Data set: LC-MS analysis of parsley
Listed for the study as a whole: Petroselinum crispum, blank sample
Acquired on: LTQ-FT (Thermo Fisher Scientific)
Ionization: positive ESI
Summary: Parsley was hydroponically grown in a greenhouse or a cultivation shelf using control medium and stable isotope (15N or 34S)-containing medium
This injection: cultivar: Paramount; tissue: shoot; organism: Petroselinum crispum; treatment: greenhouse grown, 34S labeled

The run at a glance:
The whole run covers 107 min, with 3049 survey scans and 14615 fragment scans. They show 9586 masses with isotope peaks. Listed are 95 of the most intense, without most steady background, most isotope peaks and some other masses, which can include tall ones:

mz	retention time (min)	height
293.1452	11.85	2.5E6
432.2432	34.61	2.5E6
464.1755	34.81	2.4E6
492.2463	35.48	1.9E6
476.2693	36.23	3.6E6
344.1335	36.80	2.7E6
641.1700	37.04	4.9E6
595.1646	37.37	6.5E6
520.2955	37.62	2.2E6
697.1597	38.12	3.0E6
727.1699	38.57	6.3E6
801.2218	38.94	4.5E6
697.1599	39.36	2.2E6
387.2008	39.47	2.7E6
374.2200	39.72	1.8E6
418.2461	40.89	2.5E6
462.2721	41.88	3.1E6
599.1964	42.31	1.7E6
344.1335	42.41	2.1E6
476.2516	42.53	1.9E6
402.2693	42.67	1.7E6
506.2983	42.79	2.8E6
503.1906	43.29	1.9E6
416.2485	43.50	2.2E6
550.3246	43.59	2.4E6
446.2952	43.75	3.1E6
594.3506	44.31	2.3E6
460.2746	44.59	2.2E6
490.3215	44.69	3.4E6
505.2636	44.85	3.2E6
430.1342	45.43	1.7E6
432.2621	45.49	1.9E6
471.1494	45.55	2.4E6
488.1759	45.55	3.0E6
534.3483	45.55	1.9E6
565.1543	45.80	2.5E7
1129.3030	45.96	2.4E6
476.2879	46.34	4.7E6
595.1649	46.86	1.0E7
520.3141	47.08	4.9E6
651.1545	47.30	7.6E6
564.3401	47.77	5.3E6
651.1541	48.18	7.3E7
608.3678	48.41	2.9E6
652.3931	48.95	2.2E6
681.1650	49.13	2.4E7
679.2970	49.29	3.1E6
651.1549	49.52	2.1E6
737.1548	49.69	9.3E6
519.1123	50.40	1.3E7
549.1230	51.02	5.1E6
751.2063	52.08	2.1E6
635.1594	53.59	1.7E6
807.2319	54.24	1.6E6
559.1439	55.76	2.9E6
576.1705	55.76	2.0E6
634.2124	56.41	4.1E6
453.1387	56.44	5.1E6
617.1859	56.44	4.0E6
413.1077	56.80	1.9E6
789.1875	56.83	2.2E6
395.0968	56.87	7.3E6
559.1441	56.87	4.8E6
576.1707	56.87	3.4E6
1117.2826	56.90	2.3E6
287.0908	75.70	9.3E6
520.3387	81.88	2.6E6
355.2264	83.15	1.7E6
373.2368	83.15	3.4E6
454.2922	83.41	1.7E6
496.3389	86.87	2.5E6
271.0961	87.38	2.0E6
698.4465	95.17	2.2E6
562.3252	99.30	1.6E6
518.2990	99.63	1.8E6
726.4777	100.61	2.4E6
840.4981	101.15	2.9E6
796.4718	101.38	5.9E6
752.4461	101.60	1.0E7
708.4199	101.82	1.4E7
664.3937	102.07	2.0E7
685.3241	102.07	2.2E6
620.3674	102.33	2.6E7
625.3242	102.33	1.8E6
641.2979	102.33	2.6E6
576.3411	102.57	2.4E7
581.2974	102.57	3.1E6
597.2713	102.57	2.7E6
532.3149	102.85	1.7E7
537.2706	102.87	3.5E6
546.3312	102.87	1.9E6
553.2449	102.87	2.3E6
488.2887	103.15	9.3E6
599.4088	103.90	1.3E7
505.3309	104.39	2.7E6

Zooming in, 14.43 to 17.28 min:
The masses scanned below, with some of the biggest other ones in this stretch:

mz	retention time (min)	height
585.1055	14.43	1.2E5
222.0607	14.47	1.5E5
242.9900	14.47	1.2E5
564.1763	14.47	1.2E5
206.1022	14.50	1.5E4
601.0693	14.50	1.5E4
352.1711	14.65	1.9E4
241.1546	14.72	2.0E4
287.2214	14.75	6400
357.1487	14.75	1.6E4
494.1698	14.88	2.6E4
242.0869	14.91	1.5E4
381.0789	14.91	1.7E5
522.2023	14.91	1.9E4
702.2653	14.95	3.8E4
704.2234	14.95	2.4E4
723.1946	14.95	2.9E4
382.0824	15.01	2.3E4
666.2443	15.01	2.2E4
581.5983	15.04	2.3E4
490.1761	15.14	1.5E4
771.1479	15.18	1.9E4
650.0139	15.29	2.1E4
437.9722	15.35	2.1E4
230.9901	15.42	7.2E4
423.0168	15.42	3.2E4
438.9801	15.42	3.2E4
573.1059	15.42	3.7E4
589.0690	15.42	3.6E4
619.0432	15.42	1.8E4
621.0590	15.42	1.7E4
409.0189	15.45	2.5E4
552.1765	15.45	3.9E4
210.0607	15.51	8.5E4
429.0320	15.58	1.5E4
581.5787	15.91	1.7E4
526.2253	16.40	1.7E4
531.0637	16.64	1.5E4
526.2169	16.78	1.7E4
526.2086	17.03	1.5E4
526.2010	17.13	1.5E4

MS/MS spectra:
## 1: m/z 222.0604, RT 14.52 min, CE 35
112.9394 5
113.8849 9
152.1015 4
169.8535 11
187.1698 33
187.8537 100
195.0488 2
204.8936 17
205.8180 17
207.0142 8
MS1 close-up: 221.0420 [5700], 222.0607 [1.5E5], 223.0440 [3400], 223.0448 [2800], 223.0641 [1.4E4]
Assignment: Best ion formula, uncertain: C7H12NO7+. This scan alone may not settle the call. Some main peaks are unassigned, so the spectrum may be mixed.

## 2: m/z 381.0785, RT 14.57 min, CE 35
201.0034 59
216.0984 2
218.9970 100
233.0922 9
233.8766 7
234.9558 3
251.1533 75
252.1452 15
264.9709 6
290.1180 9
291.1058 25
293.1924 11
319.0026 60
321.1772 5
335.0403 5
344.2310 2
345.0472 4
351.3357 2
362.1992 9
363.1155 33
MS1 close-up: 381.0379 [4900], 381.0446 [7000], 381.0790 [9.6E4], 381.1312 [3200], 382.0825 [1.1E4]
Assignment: Best ion formula, uncertain: C12H22KO11+. Another ion of the same compound would help confirm this. Some main peaks are unassigned, so the spectrum may be mixed.

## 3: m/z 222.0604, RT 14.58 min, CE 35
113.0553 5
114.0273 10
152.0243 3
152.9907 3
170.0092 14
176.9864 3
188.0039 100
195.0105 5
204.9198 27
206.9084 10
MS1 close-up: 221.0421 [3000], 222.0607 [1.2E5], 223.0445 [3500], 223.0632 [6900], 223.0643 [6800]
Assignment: Best ion formula, uncertain: C7H12NO7+. This scan alone may not settle the call. Some main peaks are unassigned, so the spectrum may be mixed.

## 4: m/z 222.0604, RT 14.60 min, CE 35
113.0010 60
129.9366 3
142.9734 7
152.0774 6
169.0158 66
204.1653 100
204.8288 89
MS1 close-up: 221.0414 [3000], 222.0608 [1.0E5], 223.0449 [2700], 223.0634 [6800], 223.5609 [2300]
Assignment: Best ion formula, uncertain: C7H12NO7+. This scan alone may not settle the call. Some main peaks are unassigned, so the spectrum may be mixed.

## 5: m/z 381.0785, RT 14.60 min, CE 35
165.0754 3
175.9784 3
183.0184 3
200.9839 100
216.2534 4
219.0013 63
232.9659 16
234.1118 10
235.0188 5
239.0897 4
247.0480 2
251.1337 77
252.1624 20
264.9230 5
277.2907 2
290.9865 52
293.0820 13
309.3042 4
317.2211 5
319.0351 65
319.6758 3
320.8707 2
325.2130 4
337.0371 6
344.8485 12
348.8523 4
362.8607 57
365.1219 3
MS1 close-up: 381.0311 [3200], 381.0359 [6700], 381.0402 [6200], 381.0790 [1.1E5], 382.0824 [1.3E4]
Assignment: Best ion formula, uncertain: C12H22KO11+. Another ion of the same compound would help confirm this. Some main peaks are unassigned, so the spectrum may be mixed.

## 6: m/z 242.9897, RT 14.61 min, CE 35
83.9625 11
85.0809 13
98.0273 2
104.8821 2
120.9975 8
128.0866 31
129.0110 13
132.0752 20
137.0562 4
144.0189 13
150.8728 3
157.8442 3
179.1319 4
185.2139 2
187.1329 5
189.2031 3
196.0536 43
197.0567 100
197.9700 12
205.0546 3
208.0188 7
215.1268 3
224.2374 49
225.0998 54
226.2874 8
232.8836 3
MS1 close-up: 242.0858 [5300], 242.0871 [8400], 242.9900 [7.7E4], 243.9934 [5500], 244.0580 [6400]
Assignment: Best ion formula, uncertain: C7H8KO7+. Another ion of the same compound would help confirm this. Some main peaks are unassigned, so the spectrum may be mixed.

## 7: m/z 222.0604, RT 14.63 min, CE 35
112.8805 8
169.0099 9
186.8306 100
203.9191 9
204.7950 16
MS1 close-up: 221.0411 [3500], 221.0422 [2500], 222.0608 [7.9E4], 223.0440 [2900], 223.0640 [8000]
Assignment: Best ion formula, uncertain: C7H12NO7+. This scan alone may not settle the call. Some main peaks are unassigned, so the spectrum may be mixed.

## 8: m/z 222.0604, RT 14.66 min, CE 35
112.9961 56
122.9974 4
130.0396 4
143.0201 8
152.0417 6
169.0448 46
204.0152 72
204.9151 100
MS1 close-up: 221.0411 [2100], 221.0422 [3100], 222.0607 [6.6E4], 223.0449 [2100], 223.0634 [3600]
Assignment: Best ion formula, uncertain: C7H12NO7+. This scan alone may not settle the call. Some main peaks are unassigned, so the spectrum may be mixed.

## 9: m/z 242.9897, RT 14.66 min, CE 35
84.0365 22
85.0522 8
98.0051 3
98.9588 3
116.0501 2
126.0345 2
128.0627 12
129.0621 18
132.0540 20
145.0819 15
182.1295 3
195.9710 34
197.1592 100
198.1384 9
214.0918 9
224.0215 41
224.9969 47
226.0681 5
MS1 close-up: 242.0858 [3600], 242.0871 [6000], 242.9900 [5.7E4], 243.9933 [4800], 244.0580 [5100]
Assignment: Best ion formula, uncertain: C7H8KO7+. Another ion of the same compound would help confirm this. Some main peaks are unassigned, so the spectrum may be mixed.

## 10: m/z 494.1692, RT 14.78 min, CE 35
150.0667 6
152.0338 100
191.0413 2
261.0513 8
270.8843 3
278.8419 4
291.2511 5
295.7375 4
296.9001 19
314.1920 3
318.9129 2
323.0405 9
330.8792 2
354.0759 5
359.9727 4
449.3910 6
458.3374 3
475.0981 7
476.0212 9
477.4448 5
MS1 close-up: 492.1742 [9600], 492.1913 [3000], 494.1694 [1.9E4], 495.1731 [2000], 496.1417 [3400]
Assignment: Formula candidates: C27H26F2N3O2S+ 0.17.

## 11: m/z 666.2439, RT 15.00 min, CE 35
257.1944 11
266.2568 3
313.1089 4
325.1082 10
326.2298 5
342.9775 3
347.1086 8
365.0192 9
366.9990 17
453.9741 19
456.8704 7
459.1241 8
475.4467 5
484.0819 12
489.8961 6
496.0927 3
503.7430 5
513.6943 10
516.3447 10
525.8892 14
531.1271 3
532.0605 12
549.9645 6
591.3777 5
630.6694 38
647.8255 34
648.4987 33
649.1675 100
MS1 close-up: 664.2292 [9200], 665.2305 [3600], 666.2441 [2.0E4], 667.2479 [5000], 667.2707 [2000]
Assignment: Best ion formula, uncertain: C24H44NO20+. Some main peaks are unassigned, so the spectrum may be mixed.

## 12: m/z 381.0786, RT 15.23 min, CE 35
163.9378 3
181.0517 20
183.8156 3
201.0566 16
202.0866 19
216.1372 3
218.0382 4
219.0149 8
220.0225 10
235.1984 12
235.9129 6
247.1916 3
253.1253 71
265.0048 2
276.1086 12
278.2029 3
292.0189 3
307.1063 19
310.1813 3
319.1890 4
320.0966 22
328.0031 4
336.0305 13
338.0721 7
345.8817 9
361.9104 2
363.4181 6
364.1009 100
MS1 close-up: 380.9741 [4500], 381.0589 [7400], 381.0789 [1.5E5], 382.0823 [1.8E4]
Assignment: Best ion formula, uncertain: C12H22KO11+. Another ion of the same compound would help confirm this. Some main peaks are unassigned, so the spectrum may be mixed.

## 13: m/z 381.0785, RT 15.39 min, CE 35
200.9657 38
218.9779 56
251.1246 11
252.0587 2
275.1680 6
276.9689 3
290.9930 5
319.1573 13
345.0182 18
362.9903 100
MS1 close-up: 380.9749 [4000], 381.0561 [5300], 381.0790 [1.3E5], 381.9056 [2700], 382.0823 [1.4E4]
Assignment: Best ion formula, uncertain: C12H22KO11+. Another ion of the same compound would help confirm this. Some main peaks are unassigned, so the spectrum may be mixed.

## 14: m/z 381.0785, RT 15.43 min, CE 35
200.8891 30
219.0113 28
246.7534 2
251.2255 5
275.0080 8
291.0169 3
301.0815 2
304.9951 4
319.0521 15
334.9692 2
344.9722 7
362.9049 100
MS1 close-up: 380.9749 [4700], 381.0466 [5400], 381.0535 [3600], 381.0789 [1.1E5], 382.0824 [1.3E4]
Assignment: Best ion formula, uncertain: C12H22KO11+. Another ion of the same compound would help confirm this. Some main peaks are unassigned, so the spectrum may be mixed.

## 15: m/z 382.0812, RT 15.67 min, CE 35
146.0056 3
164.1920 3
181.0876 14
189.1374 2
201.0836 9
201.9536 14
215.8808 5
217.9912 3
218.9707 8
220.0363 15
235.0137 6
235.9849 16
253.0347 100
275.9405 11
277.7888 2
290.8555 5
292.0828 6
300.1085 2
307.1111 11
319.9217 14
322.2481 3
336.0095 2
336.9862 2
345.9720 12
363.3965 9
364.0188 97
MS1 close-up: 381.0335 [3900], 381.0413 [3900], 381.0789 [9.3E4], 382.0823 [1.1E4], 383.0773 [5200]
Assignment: Best ion formula, uncertain: C14H16N5O6S+.

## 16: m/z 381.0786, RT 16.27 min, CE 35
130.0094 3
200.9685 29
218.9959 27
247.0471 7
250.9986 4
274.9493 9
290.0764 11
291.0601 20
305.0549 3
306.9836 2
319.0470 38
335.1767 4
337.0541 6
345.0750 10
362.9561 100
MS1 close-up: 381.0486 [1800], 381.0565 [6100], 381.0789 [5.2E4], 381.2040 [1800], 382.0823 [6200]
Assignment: Best ion formula, uncertain: C12H22KO11+. Another ion of the same compound would help confirm this. Some main peaks are unassigned, so the spectrum may be mixed.

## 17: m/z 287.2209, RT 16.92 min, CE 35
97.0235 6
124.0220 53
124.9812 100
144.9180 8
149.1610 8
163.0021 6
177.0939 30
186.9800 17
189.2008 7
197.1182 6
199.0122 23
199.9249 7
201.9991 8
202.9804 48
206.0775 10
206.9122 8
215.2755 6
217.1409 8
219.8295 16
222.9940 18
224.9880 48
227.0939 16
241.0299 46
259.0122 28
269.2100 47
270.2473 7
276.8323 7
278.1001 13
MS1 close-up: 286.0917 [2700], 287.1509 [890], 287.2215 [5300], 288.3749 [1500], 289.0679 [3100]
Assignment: Best ion formula, uncertain: C16H31O4+. Some main peaks are unassigned, so the spectrum may be mixed.

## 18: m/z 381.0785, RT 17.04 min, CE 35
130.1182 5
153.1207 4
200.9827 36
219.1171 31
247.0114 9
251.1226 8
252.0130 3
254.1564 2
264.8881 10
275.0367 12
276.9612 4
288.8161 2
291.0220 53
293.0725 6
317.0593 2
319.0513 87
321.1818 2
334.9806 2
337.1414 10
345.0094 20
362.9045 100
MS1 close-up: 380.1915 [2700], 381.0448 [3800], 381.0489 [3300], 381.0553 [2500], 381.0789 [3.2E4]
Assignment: Best ion formula, uncertain: C12H22KO11+. Another ion of the same compound would help confirm this. Some main peaks are unassigned, so the spectrum may be mixed.

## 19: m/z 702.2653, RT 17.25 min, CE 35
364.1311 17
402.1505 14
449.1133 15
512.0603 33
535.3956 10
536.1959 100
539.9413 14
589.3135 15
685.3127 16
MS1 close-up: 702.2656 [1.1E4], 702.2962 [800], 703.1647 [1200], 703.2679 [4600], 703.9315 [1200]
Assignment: Unknown.

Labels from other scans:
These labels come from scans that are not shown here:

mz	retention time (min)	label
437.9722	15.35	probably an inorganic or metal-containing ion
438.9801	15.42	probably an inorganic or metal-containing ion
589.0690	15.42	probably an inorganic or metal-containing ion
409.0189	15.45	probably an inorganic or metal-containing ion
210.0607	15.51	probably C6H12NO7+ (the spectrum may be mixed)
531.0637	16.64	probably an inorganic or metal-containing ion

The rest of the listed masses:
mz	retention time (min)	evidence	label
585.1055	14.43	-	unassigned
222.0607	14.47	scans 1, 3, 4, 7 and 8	tentatively C7H12NO7+ (the spectrum may be mixed)
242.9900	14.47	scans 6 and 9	tentatively C7H8KO7+ (the spectrum may be mixed)
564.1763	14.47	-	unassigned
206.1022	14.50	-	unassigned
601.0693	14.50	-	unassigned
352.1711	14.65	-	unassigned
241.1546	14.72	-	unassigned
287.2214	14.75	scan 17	tentatively C16H31O4+ (the spectrum may be mixed)
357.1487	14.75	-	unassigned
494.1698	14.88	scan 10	unassigned
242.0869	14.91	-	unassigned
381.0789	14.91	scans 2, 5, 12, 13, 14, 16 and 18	tentatively C12H22KO11+ (the spectrum may be mixed)
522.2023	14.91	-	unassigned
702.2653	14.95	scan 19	unassigned
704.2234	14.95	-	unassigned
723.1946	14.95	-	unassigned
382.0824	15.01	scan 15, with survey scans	probably an isotope peak of 381.0789, and not the ion that its scan alone suggests
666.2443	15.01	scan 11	tentatively C24H44NO20+ (the spectrum may be mixed)
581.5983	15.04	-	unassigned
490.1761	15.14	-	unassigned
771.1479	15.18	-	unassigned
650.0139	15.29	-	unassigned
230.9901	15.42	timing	probably [M+K]+ of the molecule that gives 210.0607 (C6H8O7)
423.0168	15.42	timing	probably [2M+K]+ of the molecule that gives 210.0607 (C6H8O7)
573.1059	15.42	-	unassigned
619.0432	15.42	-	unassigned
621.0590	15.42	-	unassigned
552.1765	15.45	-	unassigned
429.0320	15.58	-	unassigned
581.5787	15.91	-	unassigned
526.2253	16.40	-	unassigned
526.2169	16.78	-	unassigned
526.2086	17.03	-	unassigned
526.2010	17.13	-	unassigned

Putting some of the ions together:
- At 15.51 min, 3 masses probably come from one molecule, C6H8O7: 210.0607 [M+NH4]+, 230.9901 [M+K]+ and 423.0168 [2M+K]+.